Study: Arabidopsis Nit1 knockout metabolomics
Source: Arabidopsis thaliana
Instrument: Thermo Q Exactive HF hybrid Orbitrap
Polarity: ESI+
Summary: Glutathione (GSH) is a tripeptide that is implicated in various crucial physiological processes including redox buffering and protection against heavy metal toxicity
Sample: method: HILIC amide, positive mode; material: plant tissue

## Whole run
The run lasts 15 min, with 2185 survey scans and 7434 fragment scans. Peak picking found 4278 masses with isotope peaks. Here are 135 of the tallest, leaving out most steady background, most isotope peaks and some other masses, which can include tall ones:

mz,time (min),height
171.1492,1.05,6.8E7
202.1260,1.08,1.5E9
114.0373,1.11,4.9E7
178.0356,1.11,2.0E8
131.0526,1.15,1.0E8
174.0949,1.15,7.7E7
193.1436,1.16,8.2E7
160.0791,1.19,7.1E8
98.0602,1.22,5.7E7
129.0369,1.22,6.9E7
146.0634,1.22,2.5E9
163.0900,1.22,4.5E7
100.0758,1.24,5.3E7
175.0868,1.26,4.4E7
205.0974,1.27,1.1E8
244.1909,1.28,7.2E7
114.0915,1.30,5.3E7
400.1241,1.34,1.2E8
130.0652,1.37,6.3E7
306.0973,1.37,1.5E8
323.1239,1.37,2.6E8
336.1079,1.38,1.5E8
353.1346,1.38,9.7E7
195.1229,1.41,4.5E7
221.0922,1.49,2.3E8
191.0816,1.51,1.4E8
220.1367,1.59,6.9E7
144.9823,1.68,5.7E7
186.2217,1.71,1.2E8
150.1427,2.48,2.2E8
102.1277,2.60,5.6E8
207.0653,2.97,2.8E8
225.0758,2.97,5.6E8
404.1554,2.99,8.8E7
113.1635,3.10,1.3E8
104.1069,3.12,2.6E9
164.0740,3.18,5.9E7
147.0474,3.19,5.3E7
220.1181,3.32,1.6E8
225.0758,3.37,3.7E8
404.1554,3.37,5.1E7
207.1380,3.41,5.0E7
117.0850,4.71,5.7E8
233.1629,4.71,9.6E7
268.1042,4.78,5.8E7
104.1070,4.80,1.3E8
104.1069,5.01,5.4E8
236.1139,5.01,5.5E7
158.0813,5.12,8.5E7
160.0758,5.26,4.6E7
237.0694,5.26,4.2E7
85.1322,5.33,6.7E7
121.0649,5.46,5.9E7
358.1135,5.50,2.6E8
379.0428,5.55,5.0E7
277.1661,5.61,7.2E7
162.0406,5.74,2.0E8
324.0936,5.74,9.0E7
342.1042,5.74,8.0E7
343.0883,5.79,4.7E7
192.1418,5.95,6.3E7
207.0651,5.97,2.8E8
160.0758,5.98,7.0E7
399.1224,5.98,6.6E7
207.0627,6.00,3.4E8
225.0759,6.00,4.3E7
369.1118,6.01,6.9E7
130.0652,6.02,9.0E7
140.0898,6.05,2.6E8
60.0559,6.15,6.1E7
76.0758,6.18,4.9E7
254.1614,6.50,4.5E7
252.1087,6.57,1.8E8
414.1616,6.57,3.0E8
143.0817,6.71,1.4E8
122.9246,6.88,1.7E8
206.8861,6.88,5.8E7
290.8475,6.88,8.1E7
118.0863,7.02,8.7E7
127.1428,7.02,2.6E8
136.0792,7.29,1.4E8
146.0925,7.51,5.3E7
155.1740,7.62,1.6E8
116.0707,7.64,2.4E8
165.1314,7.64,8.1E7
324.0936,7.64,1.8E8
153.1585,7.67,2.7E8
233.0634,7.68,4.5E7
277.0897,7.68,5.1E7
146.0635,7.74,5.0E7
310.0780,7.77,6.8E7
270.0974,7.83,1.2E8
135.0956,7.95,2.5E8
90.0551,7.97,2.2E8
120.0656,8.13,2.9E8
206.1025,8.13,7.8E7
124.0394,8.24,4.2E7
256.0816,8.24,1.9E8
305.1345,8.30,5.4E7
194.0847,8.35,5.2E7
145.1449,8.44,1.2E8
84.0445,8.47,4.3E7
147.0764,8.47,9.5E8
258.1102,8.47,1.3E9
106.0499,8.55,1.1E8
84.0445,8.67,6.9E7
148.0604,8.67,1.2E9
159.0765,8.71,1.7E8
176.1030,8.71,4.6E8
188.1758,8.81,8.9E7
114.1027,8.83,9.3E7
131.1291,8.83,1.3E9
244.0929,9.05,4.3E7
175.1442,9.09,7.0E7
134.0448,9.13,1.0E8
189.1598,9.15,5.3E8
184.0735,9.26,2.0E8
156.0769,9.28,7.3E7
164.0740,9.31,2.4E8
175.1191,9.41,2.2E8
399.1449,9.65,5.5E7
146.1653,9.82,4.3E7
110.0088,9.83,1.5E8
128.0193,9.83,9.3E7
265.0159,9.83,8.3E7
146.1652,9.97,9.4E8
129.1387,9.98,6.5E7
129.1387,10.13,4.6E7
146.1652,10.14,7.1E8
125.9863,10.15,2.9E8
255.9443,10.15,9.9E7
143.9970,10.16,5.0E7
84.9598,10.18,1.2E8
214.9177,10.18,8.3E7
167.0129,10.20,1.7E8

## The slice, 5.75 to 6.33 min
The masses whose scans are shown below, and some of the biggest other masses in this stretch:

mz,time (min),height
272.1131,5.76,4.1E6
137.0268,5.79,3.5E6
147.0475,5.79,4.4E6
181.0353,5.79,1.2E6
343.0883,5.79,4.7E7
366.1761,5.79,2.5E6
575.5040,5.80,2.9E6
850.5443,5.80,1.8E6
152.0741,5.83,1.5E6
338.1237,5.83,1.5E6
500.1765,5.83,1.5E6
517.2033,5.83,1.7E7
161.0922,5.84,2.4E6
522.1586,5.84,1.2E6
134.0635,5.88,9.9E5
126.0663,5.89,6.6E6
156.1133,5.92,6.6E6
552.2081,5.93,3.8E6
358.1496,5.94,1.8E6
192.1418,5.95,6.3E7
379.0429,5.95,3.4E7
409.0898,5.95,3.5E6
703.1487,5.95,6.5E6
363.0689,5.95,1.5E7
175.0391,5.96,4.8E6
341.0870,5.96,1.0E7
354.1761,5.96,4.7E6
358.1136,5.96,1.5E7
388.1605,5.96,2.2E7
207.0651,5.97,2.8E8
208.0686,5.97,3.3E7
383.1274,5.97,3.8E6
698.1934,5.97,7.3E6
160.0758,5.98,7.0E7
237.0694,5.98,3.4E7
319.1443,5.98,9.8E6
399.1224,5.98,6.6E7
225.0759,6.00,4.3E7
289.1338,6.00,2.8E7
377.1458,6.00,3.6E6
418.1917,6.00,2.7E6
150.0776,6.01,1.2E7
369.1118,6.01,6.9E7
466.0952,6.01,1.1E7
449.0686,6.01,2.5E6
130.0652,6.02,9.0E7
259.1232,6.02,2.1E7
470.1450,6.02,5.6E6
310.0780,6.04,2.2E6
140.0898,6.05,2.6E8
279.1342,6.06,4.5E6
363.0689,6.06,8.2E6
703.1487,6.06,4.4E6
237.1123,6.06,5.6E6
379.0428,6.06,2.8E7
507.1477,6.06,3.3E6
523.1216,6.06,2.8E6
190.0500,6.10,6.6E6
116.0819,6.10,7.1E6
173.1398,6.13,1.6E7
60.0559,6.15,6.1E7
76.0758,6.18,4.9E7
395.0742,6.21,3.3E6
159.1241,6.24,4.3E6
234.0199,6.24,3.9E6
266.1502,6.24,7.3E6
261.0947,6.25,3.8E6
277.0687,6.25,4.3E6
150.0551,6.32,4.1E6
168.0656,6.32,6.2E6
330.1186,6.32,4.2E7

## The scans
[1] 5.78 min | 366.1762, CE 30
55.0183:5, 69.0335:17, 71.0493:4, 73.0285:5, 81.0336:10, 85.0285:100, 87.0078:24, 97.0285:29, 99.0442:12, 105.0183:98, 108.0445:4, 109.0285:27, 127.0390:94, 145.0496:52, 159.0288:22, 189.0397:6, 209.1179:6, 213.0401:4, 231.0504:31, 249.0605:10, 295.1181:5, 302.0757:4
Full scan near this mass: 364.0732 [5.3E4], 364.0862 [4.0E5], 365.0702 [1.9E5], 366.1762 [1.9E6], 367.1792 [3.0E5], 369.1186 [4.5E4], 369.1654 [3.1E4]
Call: Likely formula C15H24O9 ([M+NH4]+, ion C15H28NO9+). Confidence 1.00.
Structure candidates for C15H24O9 [M+NH4]+, most likely first: CCC=CCCOC1OC(COC(=O)CC(=O)O)C(O)C(O)C1O (43%) | not listed (57%)
Peak formulas, by exact mass: 55.0183 = C3H3O+ | 69.0335 = C4H5O+ | 73.0285 = C3H5O2+ | 81.0336 = C5H5O+ | 85.0285 = C4H5O2+ | 87.0078 = C3H3O3+ | 97.0285 = C5H5O2+ | 99.0442 = C5H7O2+ | 105.0183 = C3H5O4+ | 109.0285 = C6H5O2+ | 127.0390 = C6H7O3+ | 145.0496 = C6H9O4+ | 159.0288 = C6H7O5+ | 189.0397 = C7H9O6+ | 209.1179 = C12H17O3+ | 249.0605 = C9H13O8+ | 295.1181 = C15H19O6+

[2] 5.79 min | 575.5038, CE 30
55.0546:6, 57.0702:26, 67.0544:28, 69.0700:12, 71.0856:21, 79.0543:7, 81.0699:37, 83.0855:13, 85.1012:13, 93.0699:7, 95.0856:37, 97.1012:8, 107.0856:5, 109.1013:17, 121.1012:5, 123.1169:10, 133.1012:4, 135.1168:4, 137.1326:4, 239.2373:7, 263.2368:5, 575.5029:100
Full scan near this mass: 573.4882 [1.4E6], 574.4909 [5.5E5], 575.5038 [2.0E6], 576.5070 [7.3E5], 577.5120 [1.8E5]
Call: Likely formula C37H68O5 ([M+H-H2O]+, ion C37H67O4+). Confidence 0.95. Likely class: Glycerolipids.
Peak formulas, by exact mass: 55.0546 = C4H7+ | 57.0702 = C4H9+ | 67.0544 = C5H7+ | 69.0700 = C5H9+ | 71.0856 = C5H11+ | 79.0543 = C6H7+ | 81.0699 = C6H9+ | 83.0855 = C6H11+ | 85.1012 = C6H13+ | 93.0699 = C7H9+ | 95.0856 = C7H11+ | 97.1012 = C7H13+ | 107.0856 = C8H11+ | 109.1013 = C8H13+ | 121.1012 = C9H13+ | 123.1169 = C9H15+ | 133.1012 = C10H13+ | 135.1168 = C10H15+ | 137.1326 = C10H17+ | 239.2373 = C16H31O+ | 263.2368 = C18H31O+ | 575.5029 = C37H67O4+ (precursor)

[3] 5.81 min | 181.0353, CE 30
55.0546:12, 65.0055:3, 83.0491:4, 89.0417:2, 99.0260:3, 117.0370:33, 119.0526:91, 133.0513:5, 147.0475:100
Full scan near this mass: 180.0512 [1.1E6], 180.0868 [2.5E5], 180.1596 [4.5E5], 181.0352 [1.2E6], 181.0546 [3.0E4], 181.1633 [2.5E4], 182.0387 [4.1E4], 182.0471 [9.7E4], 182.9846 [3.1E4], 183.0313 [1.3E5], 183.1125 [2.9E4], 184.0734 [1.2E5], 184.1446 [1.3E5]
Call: Ion formula C6H13O2S2+; adduct and structure open. Confidence 0.95.
Peak formulas, by exact mass: 55.0546 = C4H7+ | 117.0370 = C5H9OS+ loss of CH4OS | 119.0526 = C5H11OS+ loss of CH2OS | 147.0475 = C6H11O2S+ loss of H2S

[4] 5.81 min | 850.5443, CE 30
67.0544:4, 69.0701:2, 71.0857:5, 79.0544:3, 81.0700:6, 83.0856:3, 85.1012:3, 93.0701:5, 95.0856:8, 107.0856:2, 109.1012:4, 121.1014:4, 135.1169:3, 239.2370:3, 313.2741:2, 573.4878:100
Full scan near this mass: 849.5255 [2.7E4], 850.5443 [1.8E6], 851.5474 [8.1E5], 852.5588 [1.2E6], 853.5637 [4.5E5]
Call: Lipid: PI 34:3 (C43H77O13P, [M+NH4]+).
Peak formulas, by exact mass: 67.0544 = C5H7+ | 71.0857 = C5H11+ | 81.0700 = C6H9+ | 93.0701 = C7H9+ | 95.0856 = C7H11+ | 573.4878 = C37H65O4+

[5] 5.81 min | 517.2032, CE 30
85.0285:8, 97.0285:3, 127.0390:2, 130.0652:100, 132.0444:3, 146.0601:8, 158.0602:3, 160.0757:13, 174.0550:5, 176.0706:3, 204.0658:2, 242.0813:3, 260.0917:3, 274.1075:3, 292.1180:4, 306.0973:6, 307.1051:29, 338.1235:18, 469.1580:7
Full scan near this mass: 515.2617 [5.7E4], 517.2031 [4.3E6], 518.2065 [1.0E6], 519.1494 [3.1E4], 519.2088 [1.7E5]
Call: [M+NH4]+ of C22H29NO12; a weak lead is O=C(O)Cc1cn(C2OC(CO)C(O)C(O)C2OC2OC(CO)C(O)C(O)C2O)c2ccccc12 or something close to it. Confidence 0.68.
Peak formulas, by exact mass: 85.0285 = C4H5O2+ | 130.0652 = C9H8N+ | 146.0601 = C9H8NO+ | 160.0757 = C10H10NO+ | 174.0550 = C10H8NO2+ | 306.0973 = C15H16NO6+ | 307.1051 = C15H17NO6+• | 338.1235 = C16H20NO7+

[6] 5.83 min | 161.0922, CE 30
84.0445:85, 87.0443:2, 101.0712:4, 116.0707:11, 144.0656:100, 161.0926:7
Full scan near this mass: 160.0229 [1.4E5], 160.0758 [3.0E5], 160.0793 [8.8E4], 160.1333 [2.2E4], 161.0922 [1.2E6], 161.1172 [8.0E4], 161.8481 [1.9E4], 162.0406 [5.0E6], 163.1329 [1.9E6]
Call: Ion formula C6H13N2O3+; adduct and structure open. Confidence 1.00. Likely class: Carboxylic acids and derivatives.
Peak formulas, by exact mass: 84.0445 = C4H6NO+ loss of C2H7NO2 | 101.0712 = C4H9N2O+ loss of C2H4O2 | 116.0707 = C5H10NO2+ loss of CH3NO | 144.0656 = C6H10NO3+ loss of NH3 | 161.0926 = C6H13N2O3+ (precursor)

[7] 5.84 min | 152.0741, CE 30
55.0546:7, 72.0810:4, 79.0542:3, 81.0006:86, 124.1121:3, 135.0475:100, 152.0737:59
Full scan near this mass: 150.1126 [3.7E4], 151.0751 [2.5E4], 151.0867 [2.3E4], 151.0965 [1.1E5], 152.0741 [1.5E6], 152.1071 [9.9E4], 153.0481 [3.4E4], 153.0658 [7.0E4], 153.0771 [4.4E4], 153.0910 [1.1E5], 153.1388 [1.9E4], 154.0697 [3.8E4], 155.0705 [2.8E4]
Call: Ion formula C5H14NO2S+; adduct and structure open. Confidence 1.00. Likely class: Sulfonyls.
Peak formulas, by exact mass: 55.0546 = C4H7+ | 81.0006 = CH5O2S+ loss of C4H9N | 135.0475 = C5H11O2S+ loss of NH3 | 152.0737 = C5H14NO2S+ (precursor)

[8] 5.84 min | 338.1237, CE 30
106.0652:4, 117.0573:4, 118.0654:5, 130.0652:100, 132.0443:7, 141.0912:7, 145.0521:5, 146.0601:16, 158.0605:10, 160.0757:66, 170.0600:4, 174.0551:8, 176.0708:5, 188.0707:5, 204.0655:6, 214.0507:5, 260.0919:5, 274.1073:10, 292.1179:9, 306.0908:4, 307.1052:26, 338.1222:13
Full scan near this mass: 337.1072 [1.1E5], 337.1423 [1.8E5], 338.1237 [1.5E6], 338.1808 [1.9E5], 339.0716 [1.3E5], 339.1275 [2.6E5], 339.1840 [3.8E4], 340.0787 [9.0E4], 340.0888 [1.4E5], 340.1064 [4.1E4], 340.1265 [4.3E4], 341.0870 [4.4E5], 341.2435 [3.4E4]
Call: Comes out with scan 5, which has this ion among its fragments, so it may be a piece formed before the scan. Going by this scan only: Ion formula C16H20NO7+; adduct and structure open. Confidence 1.00. Likely class: Indoles and derivatives.
Peak formulas, by exact mass: 106.0652 = C7H8N+ | 118.0654 = C8H8N+ | 130.0652 = C9H8N+ | 132.0443 = C8H6NO+ | 141.0912 = C8H13O2+ | 146.0601 = C9H8NO+ | 158.0605 = C10H8NO+ | 160.0757 = C10H10NO+ | 170.0600 = C11H8NO+ | 174.0551 = C10H8NO2+ | 176.0708 = C10H10NO2+ | 188.0707 = C11H10NO2+ | 204.0655 = C11H10NO3+ | 260.0919 = C14H14NO4+ loss of C2H6O3 | 274.1073 = C15H16NO4+ loss of CH2O2 + H2O | 292.1179 = C15H18NO5+ loss of CH2O2 | 307.1052 = C15H17NO6+• | 338.1222 = C16H20NO7+ (precursor)

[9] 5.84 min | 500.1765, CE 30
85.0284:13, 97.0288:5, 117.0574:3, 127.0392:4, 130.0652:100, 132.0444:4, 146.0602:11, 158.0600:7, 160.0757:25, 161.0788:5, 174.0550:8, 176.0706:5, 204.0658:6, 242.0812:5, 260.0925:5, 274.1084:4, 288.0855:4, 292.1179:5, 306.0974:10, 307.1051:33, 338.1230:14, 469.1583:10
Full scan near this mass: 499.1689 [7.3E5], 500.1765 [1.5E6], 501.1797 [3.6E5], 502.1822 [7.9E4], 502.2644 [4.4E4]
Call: Elutes with scan 5, and together they fit one molecule, C22H29NO12, as [M+NH4]+ there and [M+H]+ here. That would make the ion C22H30NO12+.
Peak formulas, by exact mass: 85.0284 = C4H5O2+ | 97.0288 = C5H5O2+ | 130.0652 = C9H8N+ | 132.0444 = C8H6NO+ | 146.0602 = C9H8NO+ | 158.0600 = C10H8NO+ | 160.0757 = C10H10NO+ | 174.0550 = C10H8NO2+ | 176.0706 = C10H10NO2+ | 204.0658 = C11H10NO3+ | 242.0812 = C14H12NO3+ | 260.0925 = C14H14NO4+ | 292.1179 = C15H18NO5+ | 306.0974 = C15H16NO6+ | 307.1051 = C15H17NO6+• | 338.1230 = C16H20NO7+

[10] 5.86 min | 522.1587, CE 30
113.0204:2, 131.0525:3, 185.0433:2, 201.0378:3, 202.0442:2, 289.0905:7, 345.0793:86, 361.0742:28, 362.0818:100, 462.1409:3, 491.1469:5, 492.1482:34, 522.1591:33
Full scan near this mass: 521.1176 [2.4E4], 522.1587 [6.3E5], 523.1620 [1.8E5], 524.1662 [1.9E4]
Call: Appears at about the same time as scan 5, and together they fit one molecule, C22H29NO12, as [M+NH4]+ there and [M+Na]+ here. That would make the ion C22H29NNaO12+.
Structure candidates for C22H29NO12 [M+Na]+, most likely first: COn1cc(CC2(O)C(=O)OC(C(CO)OC3OC(CO)C(O)C(O)C3O)C2O)c2ccccc21 (44%) | COn1cc(CC2(O)C(=O)OC(C(O)COC3OC(CO)C(O)C(O)C3O)C2O)c2ccccc21 (in silico) (4%) | not listed (52%)
Peak formulas, by exact mass: 289.0905 = C10H18NaO8+ | 345.0793 = C12H18NaO10+ | 361.0742 = C12H18NaO11+ | 492.1482 = C21H27NNaO11+ loss of CH2O | 522.1591 = C22H29NNaO12+ (precursor)

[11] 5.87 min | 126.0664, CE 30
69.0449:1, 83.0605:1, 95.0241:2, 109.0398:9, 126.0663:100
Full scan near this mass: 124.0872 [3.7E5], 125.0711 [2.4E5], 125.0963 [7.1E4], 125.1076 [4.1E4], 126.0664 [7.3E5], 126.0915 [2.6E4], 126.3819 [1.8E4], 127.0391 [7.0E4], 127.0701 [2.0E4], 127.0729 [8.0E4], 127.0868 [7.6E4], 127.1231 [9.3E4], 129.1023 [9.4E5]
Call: Likely formula C5H7N3O ([M+H]+, ion C5H8N3O+). Confidence 1.00. Likely class: Diazines.
Structure candidates for C5H7N3O [M+H]+, most likely first: 3-Methylcytosine, Cn1c(N)ccnc1=O (30%) | 2-methoxypyrimidin-4-amine, COc1nccc(N)n1 (4%) | not listed (66%)
Peak formulas, by exact mass: 69.0449 = C3H5N2+ loss of C2H3NO | 83.0605 = C4H7N2+ loss of HNCO | 95.0241 = C4H3N2O+ loss of CH5N | 109.0398 = C5H5N2O+ loss of NH3 | 126.0663 = C5H8N3O+ (precursor)

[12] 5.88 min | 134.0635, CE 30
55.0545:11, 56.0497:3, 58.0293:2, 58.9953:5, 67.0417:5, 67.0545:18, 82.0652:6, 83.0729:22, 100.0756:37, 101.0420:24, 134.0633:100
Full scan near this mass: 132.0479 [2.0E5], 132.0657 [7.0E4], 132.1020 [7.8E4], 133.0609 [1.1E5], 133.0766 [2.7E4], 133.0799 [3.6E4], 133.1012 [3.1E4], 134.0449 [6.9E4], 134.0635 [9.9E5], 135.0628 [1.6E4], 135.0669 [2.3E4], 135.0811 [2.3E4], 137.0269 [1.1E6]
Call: Ion formula C5H12NOS+; adduct and structure open. Confidence 1.00.
Peak formulas, by exact mass: 55.0545 = C4H7+ loss of CH5NOS | 56.0497 = C3H6N+ loss of C2H6OS | 58.0293 = C2H4NO+ loss of C3H8S | 58.9953 = C2H3S+ loss of C3H9NO | 67.0545 = C5H7+ | 82.0652 = C5H8N+ | 100.0756 = C5H10NO+ loss of H2S | 134.0633 = C5H12NOS+ (precursor)

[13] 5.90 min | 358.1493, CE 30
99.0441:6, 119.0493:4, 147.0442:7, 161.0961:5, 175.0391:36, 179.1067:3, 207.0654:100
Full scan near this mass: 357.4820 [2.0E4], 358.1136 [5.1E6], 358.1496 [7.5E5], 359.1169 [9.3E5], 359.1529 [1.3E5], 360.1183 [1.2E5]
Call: Likely formula C16H20O8 ([M+NH4]+, ion C16H24NO8+). Confidence 0.98. Likely class: Cinnamic acids and derivatives.
Peak formulas, by exact mass: 99.0441 = C5H7O2+ | 119.0493 = C8H7O+ | 147.0442 = C9H7O2+ | 161.0961 = C11H13O+ | 175.0391 = C10H7O3+ | 207.0654 = C11H11O4+

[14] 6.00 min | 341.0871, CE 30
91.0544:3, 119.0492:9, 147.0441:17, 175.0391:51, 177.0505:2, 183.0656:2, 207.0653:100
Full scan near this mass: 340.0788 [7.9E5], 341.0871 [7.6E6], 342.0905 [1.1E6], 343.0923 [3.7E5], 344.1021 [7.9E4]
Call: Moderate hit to Sinapoyl malate, COc1cc(C=CC(=O)OC(CC(=O)O)C(=O)O)cc(OC)c1O; C15H16O9 as [M+H]+. The formula is firmer than the structure. (Cinnamic acids and derivatives).
Peak formulas, by exact mass: 91.0544 = C7H7+ | 119.0492 = C8H7O+ | 147.0441 = C9H7O2+ | 175.0391 = C10H7O3+ | 207.0653 = C11H11O4+

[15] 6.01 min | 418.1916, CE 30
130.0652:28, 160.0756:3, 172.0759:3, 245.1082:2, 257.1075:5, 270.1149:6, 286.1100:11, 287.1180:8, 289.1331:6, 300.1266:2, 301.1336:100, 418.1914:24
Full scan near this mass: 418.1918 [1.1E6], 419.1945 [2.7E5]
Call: C28H24N3O+ fits the precursor's mass; [M+H]+ of C28H23N3O. Structure not assigned.
Peak formulas, by exact mass: 130.0652 = C9H8N+ | 257.1075 = C18H13N2+ | 286.1100 = C19H14N2O+• | 287.1180 = C19H15N2O+ | 289.1331 = C19H17N2O+ | 301.1336 = C20H17N2O+ | 418.1914 = C28H24N3O+ (precursor)

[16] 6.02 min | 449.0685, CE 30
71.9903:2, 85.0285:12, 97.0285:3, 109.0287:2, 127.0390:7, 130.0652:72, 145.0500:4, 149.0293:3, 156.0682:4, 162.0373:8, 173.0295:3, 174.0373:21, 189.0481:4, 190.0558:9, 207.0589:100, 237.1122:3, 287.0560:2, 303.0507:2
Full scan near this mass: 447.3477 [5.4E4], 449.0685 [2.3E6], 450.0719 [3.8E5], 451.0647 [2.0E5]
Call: Indolylmethyl glucosinolate, C16H20N2O9S2, [M+H]+, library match (level 2). SMILES O=S(=O)(O)ON=C(Cc1c[nH]c2ccccc12)SC1OC(CO)C(O)C(O)C1O. (Organic oxygen compounds / Organooxygen compounds).
Peak formulas, by exact mass: 71.9903 = C2H2NS+ | 85.0285 = C4H5O2+ | 97.0285 = C5H5O2+ | 127.0390 = C6H7O3+ | 130.0652 = C9H8N+ indolylmethyl (quinolinium) | 145.0500 = C6H9O4+ | 162.0373 = C9H8NS+ | 174.0373 = C10H8NS+ | 189.0481 = C10H9N2S+ | 207.0589 = C10H11N2OS+

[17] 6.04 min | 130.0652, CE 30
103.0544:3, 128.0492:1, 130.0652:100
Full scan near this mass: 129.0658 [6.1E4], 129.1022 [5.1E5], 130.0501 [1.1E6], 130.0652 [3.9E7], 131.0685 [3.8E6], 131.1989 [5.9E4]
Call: Ion formula C9H8N+; adduct and structure open. Confidence 1.00.
Peak formulas, by exact mass: 103.0544 = C8H7+ loss of HCN | 130.0652 = C9H8N+ (precursor)

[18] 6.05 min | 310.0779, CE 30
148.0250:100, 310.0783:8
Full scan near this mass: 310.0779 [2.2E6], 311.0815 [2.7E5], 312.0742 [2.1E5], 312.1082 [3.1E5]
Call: Best ion formula, uncertain: C11H20NO5S2+. Confidence 0.51.
Structure candidates for C11H19NO5S2 [M+H]+, most likely first: CSC=CCC(=N)SC1OC(CO)C(O)C(O)C1O (in silico) (12%) | not listed (88%)
Peak formulas, by exact mass: 148.0250 = C5H10NS2+ | 310.0783 = C11H20NO5S2+ (precursor)

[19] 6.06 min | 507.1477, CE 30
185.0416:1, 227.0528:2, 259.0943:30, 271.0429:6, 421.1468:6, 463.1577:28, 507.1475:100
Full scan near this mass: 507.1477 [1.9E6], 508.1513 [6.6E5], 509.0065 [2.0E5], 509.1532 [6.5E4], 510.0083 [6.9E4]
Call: Likely formula C22H28O12 ([M+Na]+, ion C22H28NaO12+). Confidence 0.99.
Peak formulas, by exact mass: 227.0528 = C8H12NaO6+ | 259.0943 = C13H16NaO4+ | 271.0429 = C9H12NaO8+ | 421.1468 = C19H26NaO9+ loss of C3H2O3 | 463.1577 = C21H28NaO10+ loss of CO2 | 507.1475 = C22H28NaO12+ (precursor)

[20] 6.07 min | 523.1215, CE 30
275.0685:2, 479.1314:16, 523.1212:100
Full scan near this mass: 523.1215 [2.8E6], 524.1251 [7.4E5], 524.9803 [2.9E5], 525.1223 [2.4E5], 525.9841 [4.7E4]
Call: Elutes with scan 19, and together they fit one molecule, C22H28O12, as [M+Na]+ there and [M+K]+ here. From this scan alone: Likely formula C25H24O11 ([M+Na]+, ion C25H24NaO11+). Confidence 0.98.
Structure candidates for C25H24O11 [M+Na]+, most likely first: Cc1ccc(-c2coc3cc(OC4OC(COC(=O)CC(=O)O)C(O)C(O)C4O)ccc3c2=O)cc1 (7%) | Cc1c(OC2OC(COC(=O)CC(=O)O)C(O)C(O)C2O)ccc2c(-c3ccccc3)cc(=O)oc12 (in silico) (6%) | not listed (87%)
Peak formulas, by exact mass: 275.0685 = C16H12NaO3+ | 479.1314 = C24H24NaO9+ loss of CO2 | 523.1212 = C25H24NaO11+ (precursor)

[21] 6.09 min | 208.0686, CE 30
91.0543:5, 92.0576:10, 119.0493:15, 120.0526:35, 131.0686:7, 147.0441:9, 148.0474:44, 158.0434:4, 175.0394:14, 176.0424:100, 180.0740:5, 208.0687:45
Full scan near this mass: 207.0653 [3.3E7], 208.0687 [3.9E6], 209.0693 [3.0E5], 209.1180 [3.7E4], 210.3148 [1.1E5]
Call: Ion formula C11H11O4+; adduct and structure open. The selected precursor is its M+1 isotope peak.

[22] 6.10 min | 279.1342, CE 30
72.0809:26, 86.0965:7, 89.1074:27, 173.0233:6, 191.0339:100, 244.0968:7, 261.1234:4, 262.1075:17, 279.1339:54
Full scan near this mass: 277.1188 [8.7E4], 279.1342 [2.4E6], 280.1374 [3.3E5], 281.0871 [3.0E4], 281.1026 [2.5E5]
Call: Likely formula C14H18N2O4 ([M+H]+, ion C14H19N2O4+). Confidence 0.99. Likely class: Cinnamic acids and derivatives.
Structure candidates for C14H18N2O4 [M+H]+, most likely first: NCCCCNC(=O)C=Cc1ccc(O)c(C(=O)O)c1 (in silico) (12%) | not listed (88%)
Peak formulas, by exact mass: 72.0809 = C4H10N+ | 86.0965 = C5H12N+ | 89.1074 = C4H13N2+ | 191.0339 = C10H7O4+ loss of C4H12N2 | 244.0968 = C14H14NO3+ loss of H2O + NH3 | 261.1234 = C14H17N2O3+ loss of H2O | 262.1075 = C14H16NO4+ loss of NH3 | 279.1339 = C14H19N2O4+ (precursor)

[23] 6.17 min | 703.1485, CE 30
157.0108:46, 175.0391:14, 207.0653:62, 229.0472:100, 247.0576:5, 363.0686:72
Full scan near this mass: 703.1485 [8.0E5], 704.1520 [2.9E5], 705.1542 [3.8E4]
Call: Ion formula C30H32NaO18+; adduct and structure open. Confidence 1.00. Likely class: Cinnamic acids and derivatives.
Peak formulas, by exact mass: 157.0108 = C4H6NaO5+ | 175.0391 = C10H7O3+ | 207.0653 = C11H11O4+ | 229.0472 = C11H10NaO4+ | 247.0576 = C11H12NaO5+ | 363.0686 = C15H16NaO9+

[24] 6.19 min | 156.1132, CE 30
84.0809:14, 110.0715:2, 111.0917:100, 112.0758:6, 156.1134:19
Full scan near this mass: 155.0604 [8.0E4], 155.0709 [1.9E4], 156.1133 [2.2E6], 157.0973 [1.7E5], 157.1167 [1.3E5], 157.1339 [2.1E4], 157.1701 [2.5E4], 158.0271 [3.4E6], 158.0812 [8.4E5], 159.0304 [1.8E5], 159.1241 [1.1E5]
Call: Ion formula C7H14N3O+; adduct and structure open. Confidence 0.98. Likely class: Carboxylic acids and derivatives.
Peak formulas, by exact mass: 84.0809 = C5H10N+ loss of C2H4N2O | 111.0917 = C6H11N2+ loss of CH3NO | 112.0758 = C6H10NO+ loss of CH4N2 | 156.1134 = C7H14N3O+ (precursor)

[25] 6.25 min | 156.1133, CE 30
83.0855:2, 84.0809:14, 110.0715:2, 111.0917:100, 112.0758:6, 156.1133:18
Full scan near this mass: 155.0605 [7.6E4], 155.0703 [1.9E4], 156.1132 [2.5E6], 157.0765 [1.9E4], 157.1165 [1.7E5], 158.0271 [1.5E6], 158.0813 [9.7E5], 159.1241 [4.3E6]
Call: Likely formula C7H13N3O ([M+H]+, ion C7H14N3O+). Confidence 0.72. Likely class: Carboxylic acids and derivatives.
Peak formulas, by exact mass: 84.0809 = C5H10N+ loss of C2H4N2O | 111.0917 = C6H11N2+ loss of CH3NO | 112.0758 = C6H10NO+ loss of CH4N2 | 156.1133 = C7H14N3O+ (precursor)

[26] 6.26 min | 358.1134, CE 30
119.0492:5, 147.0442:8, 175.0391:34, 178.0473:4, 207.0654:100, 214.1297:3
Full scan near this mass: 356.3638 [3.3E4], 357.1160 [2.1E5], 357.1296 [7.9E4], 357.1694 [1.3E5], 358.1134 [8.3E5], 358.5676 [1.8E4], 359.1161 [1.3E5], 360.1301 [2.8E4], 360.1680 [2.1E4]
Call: This mass peaks at the same time as that of scan 14, and together they fit one molecule, C15H16O9, as [M+H]+ there and [M+NH4]+ here. So this ion is probably C15H20NO9+.
Peak formulas, by exact mass: 119.0492 = C8H7O+ | 147.0442 = C9H7O2+ | 175.0391 = C10H7O3+ | 207.0654 = C11H11O4+

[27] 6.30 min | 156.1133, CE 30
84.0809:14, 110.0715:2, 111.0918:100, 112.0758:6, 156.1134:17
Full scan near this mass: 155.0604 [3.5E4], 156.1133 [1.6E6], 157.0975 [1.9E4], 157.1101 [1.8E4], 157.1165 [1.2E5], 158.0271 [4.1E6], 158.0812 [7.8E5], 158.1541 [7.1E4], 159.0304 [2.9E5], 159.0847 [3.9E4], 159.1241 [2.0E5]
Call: Likely formula C7H13N3O ([M+H]+, ion C7H14N3O+). Confidence 0.72. Likely class: Carboxylic acids and derivatives.
Peak formulas, by exact mass: 84.0809 = C5H10N+ loss of C2H4N2O | 111.0918 = C6H11N2+ loss of CH3NO | 112.0758 = C6H10NO+ loss of CH4N2 | 156.1134 = C7H14N3O+ (precursor)

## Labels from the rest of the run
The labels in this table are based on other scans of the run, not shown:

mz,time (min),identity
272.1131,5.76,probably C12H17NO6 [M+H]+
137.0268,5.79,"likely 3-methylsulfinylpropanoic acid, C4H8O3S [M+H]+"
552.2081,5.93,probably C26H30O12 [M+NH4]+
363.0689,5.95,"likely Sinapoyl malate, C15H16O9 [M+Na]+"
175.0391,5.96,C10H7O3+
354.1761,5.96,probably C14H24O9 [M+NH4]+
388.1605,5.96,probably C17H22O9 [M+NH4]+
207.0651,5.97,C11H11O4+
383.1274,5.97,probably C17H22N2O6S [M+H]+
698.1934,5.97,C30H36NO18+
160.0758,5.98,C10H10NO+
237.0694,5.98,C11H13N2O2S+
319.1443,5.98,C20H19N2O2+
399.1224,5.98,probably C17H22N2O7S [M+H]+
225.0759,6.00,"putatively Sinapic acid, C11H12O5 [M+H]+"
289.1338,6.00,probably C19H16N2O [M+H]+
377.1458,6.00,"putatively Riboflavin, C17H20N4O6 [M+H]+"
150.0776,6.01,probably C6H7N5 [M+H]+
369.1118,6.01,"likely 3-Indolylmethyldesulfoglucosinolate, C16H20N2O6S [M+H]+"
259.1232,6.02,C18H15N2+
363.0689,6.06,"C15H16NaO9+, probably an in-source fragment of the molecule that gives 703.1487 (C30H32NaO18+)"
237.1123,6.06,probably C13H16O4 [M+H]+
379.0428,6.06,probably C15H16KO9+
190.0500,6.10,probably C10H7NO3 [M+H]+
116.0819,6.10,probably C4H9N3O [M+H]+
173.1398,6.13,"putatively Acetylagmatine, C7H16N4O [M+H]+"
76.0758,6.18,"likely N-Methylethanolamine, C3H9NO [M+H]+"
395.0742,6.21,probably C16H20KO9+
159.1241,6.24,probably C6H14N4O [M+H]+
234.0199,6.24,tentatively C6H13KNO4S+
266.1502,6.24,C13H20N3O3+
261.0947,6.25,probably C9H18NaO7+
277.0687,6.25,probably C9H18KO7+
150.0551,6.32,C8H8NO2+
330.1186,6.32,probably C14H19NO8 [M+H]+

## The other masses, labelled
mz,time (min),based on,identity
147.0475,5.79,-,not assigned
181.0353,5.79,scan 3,C6H13O2S2+
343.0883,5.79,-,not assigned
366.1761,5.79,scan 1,probably C15H24O9 [M+NH4]+
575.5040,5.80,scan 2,probably C37H68O5 [M+H-H2O]+
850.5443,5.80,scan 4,"PI 34:3, C43H77O13P [M+NH4]+"
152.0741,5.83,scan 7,C5H14NO2S+
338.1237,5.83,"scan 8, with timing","C16H20NO7+, probably an in-source fragment of the molecule that gives 517.2033 (C22H29NO12)"
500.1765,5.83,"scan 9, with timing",probably [M+H]+ of the molecule that gives 517.2033 (C22H29NO12)
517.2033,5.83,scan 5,"tentatively O=C(O)Cc1cn(C2OC(CO)C(O)C(O)C2OC2OC(CO)C(O)C(O)C2O)c2ccccc12 or an isomer, C22H29NO12 [M+NH4]+"
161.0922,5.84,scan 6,C6H13N2O3+
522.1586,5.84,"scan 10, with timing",probably [M+Na]+ of the molecule that gives 517.2033 (C22H29NO12)
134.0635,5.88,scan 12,C5H12NOS+
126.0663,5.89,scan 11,probably C5H7N3O [M+H]+
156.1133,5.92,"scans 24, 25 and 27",probably C7H13N3O [M+H]+
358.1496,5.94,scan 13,probably C16H20O8 [M+NH4]+
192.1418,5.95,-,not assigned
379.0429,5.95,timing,probably [M+K]+ of the molecule that gives 363.0689 (likely Sinapoyl malate)
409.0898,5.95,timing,probably [M+K]+ of the molecule that gives 388.1605 (C17H22O9)
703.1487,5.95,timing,probably [2M+Na]+ of the molecule that gives 363.0689 (likely Sinapoyl malate)
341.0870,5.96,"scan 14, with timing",probably [M+H]+ of the molecule that gives 363.0689 (likely Sinapoyl malate)
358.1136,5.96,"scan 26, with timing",probably [M+NH4]+ of the molecule that gives 363.0689 (likely Sinapoyl malate)
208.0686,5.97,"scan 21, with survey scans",probably an isotope peak of 207.0651
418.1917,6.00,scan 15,probably C28H23N3O [M+H]+
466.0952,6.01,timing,probably [M+NH4]+ of the molecule that gives 449.0686 (putatively Indolylmethyl glucosinolate)
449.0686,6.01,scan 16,"putatively Indolylmethyl glucosinolate, C16H20N2O9S2 [M+H]+"
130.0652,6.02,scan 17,C9H8N+
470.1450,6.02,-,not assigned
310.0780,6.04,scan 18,tentatively C11H20NO5S2+
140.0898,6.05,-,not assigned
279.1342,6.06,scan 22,probably C14H18N2O4 [M+H]+
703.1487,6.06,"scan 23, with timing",probably [2M+Na]+ of the molecule that gives 379.0428 (C15H16O9)
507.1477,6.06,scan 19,probably C22H28O12 [M+Na]+
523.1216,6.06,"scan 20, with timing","probably C25H24O11 [M+Na]+, though it may just be [M+K]+ of the molecule that gives 507.1477 (C22H28O12)"
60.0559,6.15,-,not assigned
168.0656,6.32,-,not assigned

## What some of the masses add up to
- At 5.83 min, 4 masses probably come from one molecule, tentatively O=C(O)Cc1cn(C2OC(CO)C(O)C(O)C2OC2OC(CO)C(O)C(O)C2O)c2ccccc12 or an isomer (C22H29NO12): 517.2033 [M+NH4]+, 500.1765 [M+H]+, 522.1586 [M+Na]+ and 338.1237 fragment.
- At 5.95 min, 5 masses probably come from one molecule, likely Sinapoyl malate (C15H16O9): 363.0689 [M+Na]+, 341.0870 [M+H]+, 358.1136 [M+NH4]+, 379.0429 [M+K]+ and 703.1487 [2M+Na]+.
- At 5.96 min, 2 masses probably come from one molecule, C17H22O9: 388.1605 [M+NH4]+ and 409.0898 [M+K]+.
- At 6.01 min, 2 masses probably come from one molecule, putatively Indolylmethyl glucosinolate (C16H20N2O9S2): 449.0686 [M+H]+ and 466.0952 [M+NH4]+.
- At 6.06 min, 2 masses probably come from one molecule, C15H16O9: 379.0428 [M+K]+ and 703.1487 [2M+Na]+.